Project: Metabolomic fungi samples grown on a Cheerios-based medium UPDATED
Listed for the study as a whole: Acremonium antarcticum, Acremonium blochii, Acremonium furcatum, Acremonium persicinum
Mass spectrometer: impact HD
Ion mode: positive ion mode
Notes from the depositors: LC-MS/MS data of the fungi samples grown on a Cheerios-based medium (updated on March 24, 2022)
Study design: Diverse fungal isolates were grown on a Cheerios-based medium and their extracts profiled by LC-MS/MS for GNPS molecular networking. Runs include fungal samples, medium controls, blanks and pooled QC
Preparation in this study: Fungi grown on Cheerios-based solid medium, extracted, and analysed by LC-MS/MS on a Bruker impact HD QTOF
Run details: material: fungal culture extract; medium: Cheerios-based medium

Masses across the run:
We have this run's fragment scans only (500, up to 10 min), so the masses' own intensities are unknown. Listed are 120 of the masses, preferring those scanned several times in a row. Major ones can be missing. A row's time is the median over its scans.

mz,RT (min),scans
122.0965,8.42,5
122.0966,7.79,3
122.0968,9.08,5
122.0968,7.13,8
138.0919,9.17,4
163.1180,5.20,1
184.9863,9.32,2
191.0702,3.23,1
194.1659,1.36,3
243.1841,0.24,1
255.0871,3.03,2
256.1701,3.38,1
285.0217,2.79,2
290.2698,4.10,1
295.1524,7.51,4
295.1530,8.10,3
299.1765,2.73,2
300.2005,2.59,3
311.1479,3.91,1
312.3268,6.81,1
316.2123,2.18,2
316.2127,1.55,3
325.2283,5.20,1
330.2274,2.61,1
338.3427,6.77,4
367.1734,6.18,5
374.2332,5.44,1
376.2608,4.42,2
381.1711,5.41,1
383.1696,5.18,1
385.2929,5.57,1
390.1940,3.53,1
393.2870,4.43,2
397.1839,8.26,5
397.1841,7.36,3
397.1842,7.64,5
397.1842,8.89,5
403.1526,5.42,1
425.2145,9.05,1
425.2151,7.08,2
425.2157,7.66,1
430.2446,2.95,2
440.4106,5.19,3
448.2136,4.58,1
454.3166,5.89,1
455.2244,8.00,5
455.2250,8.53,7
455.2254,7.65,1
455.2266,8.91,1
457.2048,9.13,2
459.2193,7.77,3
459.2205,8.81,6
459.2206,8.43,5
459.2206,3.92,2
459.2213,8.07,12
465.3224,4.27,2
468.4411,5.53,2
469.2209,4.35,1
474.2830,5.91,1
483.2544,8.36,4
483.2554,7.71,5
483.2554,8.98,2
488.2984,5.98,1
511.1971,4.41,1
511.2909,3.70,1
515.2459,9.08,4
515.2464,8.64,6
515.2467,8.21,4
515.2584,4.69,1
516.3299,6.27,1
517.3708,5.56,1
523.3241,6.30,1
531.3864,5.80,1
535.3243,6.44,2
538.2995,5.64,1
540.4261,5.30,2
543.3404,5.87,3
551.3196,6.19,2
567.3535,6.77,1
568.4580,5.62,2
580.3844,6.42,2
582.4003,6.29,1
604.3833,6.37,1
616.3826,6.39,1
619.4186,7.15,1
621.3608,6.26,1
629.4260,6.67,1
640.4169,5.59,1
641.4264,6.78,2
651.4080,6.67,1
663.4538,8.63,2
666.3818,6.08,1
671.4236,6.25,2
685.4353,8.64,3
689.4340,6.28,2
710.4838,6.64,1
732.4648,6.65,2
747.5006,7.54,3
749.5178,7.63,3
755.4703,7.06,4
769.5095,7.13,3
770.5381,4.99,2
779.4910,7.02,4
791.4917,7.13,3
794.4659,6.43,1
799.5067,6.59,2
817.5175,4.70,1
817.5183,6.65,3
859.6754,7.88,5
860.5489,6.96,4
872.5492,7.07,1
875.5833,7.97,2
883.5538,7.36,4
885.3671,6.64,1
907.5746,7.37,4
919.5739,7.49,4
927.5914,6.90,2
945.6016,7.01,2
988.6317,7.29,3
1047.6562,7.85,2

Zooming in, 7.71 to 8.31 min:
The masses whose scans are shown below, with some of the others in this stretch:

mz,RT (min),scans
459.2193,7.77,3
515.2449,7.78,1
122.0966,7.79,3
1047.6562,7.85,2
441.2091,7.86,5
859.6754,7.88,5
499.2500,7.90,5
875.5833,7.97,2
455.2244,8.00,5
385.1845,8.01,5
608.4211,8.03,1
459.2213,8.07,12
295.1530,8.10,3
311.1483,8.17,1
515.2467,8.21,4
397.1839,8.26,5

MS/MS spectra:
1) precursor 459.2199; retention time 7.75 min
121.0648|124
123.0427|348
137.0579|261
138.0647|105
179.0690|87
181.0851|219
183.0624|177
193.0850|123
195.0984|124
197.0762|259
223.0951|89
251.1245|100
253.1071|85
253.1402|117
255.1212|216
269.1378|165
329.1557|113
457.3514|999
Likely magnesium adduct ion: MgC16H38N3O8Cl+. Estimated probability 0.85.

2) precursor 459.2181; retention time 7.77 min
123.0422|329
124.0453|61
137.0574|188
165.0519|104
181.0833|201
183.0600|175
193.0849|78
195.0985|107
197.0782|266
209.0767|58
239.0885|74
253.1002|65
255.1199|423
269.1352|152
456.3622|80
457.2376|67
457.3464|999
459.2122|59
Likely magnesium adduct ion: MgC16H38N3O8Cl+. Estimated probability 0.85.

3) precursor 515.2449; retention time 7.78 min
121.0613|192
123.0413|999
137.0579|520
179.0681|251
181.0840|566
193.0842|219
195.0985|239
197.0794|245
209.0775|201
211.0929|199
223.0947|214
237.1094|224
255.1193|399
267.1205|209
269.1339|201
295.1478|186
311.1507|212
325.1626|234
Tentative composition C23H40NaO11+. A better scan would help confirm this. Estimated probability 0.72.
Fragment ions:
179.0681 C8H12NaO3+
193.0842 C9H14NaO3+
223.0947 C10H16NaO4+
267.1205 C12H20NaO5+
269.1339 C21H17+
311.1507 C16H23O6+
325.1626 C15H26NaO6+

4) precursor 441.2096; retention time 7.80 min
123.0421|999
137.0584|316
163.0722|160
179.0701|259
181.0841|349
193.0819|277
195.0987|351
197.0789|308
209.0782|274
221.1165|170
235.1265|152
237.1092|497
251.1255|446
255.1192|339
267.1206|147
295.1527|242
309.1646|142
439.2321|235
C20H34NaO9+; most likely C20H34O9 as [M+Na]+. No structure assigned. A better scan would help confirm this. Estimated probability 0.72.
Fragment ions:
163.0722 C8H12NaO2+
179.0701 C10H11O3+
251.1255 C12H20NaO4+
255.1192 C11H20NaO5+
267.1206 C12H20NaO5+
295.1527 C14H24NaO5+

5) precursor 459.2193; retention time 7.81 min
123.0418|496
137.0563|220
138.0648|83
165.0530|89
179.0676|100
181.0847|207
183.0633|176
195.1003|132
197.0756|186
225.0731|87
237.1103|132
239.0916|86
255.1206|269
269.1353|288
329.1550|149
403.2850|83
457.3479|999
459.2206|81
Likely magnesium adduct ion: MgC16H38N3O8Cl+. Estimated probability 0.85.

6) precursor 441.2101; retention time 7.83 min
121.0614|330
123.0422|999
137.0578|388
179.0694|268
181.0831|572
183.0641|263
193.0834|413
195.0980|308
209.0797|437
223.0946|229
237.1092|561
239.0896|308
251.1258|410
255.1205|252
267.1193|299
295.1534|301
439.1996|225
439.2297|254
Tentative composition C20H34NaO9+. A better scan would help confirm this. Estimated probability 0.80.
Fragment ions:
183.0641 C7H12NaO4+
193.0834 C9H14NaO3+
223.0946 C10H16NaO4+
239.0896 C10H16NaO5+
251.1258 C12H20NaO4+
255.1205 C11H20NaO5+
267.1193 C12H20NaO5+
295.1534 C14H24NaO5+

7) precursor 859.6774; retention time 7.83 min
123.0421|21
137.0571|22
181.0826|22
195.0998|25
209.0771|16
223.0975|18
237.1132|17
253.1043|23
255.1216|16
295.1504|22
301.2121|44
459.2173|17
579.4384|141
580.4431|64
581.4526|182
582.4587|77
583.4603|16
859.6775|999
Tentative composition C54H92NaO6+.
Fragment ions:
223.0975 C12H15O4+
253.1043 C11H18NaO5+
581.4526 C36H62NaO4+
859.6775 precursor

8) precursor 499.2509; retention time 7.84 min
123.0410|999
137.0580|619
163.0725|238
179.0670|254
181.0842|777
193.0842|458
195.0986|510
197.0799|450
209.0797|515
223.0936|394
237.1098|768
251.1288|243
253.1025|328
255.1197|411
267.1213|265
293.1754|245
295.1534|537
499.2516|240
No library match. No confident formula.

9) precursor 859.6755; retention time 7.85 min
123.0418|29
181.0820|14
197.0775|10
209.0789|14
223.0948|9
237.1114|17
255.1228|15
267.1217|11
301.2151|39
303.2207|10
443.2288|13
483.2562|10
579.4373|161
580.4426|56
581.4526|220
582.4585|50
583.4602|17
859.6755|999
Tentative composition C54H92NaO6+.
Fragment ions:
223.0948 C10H16NaO4+
579.4373 C36H60NaO4+
581.4526 C36H62NaO4+
859.6755 precursor

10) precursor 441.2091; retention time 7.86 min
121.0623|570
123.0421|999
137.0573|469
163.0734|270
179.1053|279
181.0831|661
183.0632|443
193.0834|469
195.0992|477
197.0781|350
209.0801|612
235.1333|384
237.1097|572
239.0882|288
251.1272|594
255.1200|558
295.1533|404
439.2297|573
Tentative composition C20H34NaO9+. A better scan would help confirm this. Estimated probability 0.66.
Fragment ions:
121.0623 C6H10NaO+
163.0734 C8H12NaO2+
179.1053 C9H16NaO2+
183.0632 C7H12NaO4+
193.0834 C9H14NaO3+
235.1333 C14H19O3+
239.0882 C10H16NaO5+
255.1200 C11H20NaO5+
295.1533 C14H24NaO5+

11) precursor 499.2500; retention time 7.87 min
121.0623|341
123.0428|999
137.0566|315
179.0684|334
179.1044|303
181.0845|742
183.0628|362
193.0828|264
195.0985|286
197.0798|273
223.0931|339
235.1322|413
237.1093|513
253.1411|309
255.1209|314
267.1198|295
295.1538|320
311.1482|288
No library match. Candidate ion formulas, none certain: C23H40NaO10+, score 0.11.

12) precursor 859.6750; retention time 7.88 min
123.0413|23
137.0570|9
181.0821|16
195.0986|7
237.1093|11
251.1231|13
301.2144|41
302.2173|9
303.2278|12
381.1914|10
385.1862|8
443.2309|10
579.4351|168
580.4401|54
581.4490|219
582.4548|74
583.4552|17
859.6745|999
Ion formula C54H92NaO6+; adduct and structure open. A better scan would help confirm this.

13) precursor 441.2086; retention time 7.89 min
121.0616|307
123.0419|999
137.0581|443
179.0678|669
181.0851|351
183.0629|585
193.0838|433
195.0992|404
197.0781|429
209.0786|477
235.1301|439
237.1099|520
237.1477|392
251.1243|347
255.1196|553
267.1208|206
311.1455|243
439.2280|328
C20H34NaO9+; most likely C20H34O9 as [M+Na]+. No structure assigned. A better scan would help confirm this. Estimated probability 0.76.
Fragment ions:
121.0616 C6H10NaO+
179.0678 C8H12NaO3+
183.0629 C7H12NaO4+
193.0838 C9H14NaO3+
235.1301 C12H20NaO3+
251.1243 C12H20NaO4+
255.1196 C11H20NaO5+
267.1208 C12H20NaO5+
311.1455 C14H24NaO6+

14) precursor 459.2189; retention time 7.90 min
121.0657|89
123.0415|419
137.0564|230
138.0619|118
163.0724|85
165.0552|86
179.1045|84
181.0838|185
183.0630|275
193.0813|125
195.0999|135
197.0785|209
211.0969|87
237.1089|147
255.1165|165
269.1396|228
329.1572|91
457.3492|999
Likely magnesium adduct ion: MgC16H38N3O8Cl+. Estimated probability 0.85.

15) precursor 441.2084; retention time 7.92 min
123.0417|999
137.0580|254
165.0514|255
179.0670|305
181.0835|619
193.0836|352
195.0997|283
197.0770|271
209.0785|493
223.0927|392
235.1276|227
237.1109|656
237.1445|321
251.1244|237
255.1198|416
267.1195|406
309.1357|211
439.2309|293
C20H34NaO9+; most likely C20H34O9 as [M+Na]+. No structure assigned. A better scan would help confirm this. Estimated probability 0.80.
Fragment ions:
165.0514 C7H10NaO3+
179.0670 C8H12NaO3+
193.0836 C9H14NaO3+
251.1244 C12H20NaO4+
255.1198 C11H20NaO5+
267.1195 C12H20NaO5+

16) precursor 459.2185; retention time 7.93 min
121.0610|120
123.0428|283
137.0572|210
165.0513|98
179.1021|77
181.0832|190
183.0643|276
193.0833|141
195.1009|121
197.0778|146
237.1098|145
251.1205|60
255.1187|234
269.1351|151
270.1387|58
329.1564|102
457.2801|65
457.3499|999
Likely magnesium adduct ion: MgC16H38N3O8Cl+. Estimated probability 0.85.

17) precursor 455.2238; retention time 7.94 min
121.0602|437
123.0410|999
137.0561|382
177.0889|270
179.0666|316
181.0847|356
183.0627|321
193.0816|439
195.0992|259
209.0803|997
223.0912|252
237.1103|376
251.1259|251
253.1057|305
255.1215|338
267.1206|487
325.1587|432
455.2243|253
C21H36NaO9+; most likely C21H36O9 as [M+Na]+. No structure assigned. A better scan would help confirm this. Estimated probability 0.76.
Fragment ions:
177.0889 C9H14NaO2+
183.0627 C7H12NaO4+
251.1259 C12H20NaO4+
267.1206 C12H20NaO5+
455.2243 precursor

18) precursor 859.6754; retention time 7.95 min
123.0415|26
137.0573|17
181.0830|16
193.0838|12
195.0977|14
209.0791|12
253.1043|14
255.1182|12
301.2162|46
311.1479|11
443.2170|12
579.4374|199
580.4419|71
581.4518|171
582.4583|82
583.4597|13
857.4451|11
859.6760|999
Tentative composition C54H92NaO6+.
Fragment ions:
193.0838 C9H14NaO3+
253.1043 C11H18NaO5+
255.1182 C20H15+
579.4374 C36H60NaO4+
581.4518 C36H62NaO4+
859.6760 precursor

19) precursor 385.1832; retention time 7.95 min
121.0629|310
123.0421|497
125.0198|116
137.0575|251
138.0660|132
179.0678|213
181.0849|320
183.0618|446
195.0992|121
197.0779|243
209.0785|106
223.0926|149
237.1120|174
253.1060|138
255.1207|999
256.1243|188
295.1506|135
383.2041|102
Tentative composition C17H30NaO8+. Estimated probability 0.60.
Fragment ions:
121.0629 C6H10NaO+
179.0678 C8H12NaO3+
183.0618 C7H12NaO4+
253.1060 C11H18NaO5+
255.1207 C11H20NaO5+
295.1506 C14H24NaO5+ loss of C3H6O3

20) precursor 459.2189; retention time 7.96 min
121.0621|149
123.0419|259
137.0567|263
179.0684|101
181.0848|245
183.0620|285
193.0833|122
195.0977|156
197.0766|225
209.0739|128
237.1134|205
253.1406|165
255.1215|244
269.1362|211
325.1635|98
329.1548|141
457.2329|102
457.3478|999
Likely magnesium adduct ion: MgC16H38N3O8Cl+. Estimated probability 0.85.

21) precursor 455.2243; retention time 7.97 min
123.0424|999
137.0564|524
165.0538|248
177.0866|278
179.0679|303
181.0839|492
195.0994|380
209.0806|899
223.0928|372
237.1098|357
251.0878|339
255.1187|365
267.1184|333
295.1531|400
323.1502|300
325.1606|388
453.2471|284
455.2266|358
C21H36NaO9+; most likely C21H36O9 as [M+Na]+. No structure assigned. A better scan would help confirm this. Estimated probability 0.76.
Fragment ions:
179.0679 C8H12NaO3+
251.0878 C11H16NaO5+
325.1606 C15H26NaO6+
455.2266 precursor

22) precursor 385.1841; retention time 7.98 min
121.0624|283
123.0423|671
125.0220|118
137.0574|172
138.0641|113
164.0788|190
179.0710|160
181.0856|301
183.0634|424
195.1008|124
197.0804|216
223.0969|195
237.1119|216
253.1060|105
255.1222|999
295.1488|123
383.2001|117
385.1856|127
Tentative composition C17H30NaO8+. Estimated probability 0.60.
Fragment ions:
121.0624 C6H10NaO+
125.0220 C4H6NaO3+
179.0710 C10H11O3+
183.0634 C7H12NaO4+
253.1060 C11H18NaO5+
385.1856 precursor

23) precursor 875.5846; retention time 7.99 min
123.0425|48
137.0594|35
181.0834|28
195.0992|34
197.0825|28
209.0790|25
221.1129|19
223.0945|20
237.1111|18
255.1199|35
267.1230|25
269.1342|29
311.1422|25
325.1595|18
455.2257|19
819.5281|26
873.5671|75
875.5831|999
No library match. No confident formula. Precursor loses C4H8 to 819.5281.

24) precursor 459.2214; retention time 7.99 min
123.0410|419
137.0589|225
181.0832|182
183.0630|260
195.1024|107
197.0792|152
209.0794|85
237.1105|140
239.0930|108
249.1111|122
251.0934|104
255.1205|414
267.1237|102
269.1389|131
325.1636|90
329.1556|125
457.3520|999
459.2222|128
Likely magnesium adduct ion: MgC16H38N3O8Cl+. Estimated probability 0.85.

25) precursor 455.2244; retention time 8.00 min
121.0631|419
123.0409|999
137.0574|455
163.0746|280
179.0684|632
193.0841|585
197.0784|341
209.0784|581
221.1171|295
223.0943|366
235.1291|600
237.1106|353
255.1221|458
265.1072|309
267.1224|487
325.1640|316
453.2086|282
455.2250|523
C21H36NaO9+; most likely C21H36O9 as [M+Na]+. No structure assigned. A better scan would help confirm this. Estimated probability 0.73.
Fragment ions:
121.0631 C6H10NaO+
179.0684 C8H12NaO3+
193.0841 C9H14NaO3+
221.1171 C13H17O3+
223.0943 C10H16NaO4+
265.1072 C12H18NaO5+
455.2250 precursor

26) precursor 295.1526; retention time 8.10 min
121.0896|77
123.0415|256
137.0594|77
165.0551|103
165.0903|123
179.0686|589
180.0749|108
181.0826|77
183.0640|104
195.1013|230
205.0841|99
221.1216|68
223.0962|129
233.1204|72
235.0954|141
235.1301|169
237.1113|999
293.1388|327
Tentative composition C14H24NaO5+. Estimated probability 0.80.
Ranked candidates for C14H24O5 [M+Na]+:
1,2-bis[(4S)-2,2-dimethyl-1,3-dioxolan-4-yl]but-3-en-2-ol, C=CC(O)(CC1COC(C)(C)O1)C1COC(C)(C)O1, p=0.16
none of these, p=0.84
Fragment ions:
165.0903 C10H13O2+
179.0686 C8H12NaO3+
183.0640 C7H12NaO4+
205.0841 C10H14NaO3+ loss of C4H10O2
235.0954 C11H16NaO4+ loss of C3H8O
235.1301 C12H20NaO3+ loss of C2H4O2

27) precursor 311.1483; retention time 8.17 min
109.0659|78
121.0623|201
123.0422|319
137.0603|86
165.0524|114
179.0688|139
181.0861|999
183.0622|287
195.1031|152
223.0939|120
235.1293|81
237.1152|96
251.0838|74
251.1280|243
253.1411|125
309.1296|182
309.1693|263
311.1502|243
Tentative composition C14H24NaO6+. This spectrum alone may not be enough to confirm it. Estimated probability 0.62.
Fragment ions:
109.0659 C7H9O+
121.0623 C6H10NaO+
165.0524 C7H10NaO3+
179.0688 C8H12NaO3+
183.0622 C7H12NaO4+
223.0939 C10H16NaO4+ loss of C4H8O2
235.1293 C12H20NaO3+ loss of C2H4O3
251.1280 C14H19O4+
253.1411 C12H22NaO4+ loss of C2H2O2
311.1502 precursor

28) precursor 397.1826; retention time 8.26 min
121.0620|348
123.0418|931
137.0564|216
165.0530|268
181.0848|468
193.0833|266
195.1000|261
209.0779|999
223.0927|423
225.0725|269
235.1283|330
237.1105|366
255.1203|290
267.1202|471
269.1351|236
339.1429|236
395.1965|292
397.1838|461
C18H30NaO8+; most likely C18H30O8 as [M+Na]+. No structure assigned. A better scan would help confirm this. Estimated probability 0.84.
Fragment ions:
121.0620 C6H10NaO+
165.0530 C7H10NaO3+
193.0833 C9H14NaO3+
225.0725 C9H14NaO5+
255.1203 C11H20NaO5+
267.1202 C12H20NaO5+
269.1351 C12H22NaO5+
397.1838 precursor

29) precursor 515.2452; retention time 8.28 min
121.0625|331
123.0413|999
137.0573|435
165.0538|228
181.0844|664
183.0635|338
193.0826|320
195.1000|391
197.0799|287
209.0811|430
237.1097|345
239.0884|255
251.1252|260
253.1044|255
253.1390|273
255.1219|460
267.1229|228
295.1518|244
Tentative composition C23H40NaO11+. A better scan would help confirm this. Estimated probability 0.72.
Fragment ions:
121.0625 C6H10NaO+
183.0635 C7H12NaO4+
193.0826 C9H14NaO3+
239.0884 C10H16NaO5+
251.1252 C12H20NaO4+
253.1044 C11H18NaO5+
295.1518 C14H24NaO5+

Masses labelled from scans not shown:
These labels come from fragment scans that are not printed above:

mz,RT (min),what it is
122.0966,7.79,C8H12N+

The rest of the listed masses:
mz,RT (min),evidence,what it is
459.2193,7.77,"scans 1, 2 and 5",probably a magnesium adduct ion
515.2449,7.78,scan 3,tentatively C23H40NaO11+
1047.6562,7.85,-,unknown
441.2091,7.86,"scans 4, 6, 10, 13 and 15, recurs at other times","probably C20H34O9 [M+Na]+ (perhaps background, or a peak's tail)"
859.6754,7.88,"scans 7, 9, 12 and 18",tentatively C54H92NaO6+
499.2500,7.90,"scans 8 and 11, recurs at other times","unknown (perhaps background, or a peak's tail)"
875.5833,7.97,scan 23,unknown
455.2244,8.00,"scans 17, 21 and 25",probably C21H36O9 [M+Na]+
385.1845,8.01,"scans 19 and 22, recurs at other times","tentatively C17H30NaO8+ (perhaps background, or a peak's tail)"
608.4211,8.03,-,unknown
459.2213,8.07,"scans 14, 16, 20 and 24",probably a magnesium adduct ion
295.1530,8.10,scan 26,tentatively C14H24NaO5+
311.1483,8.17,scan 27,tentatively C14H24NaO6+
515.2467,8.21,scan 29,tentatively C23H40NaO11+
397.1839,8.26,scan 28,probably C18H30O8 [M+Na]+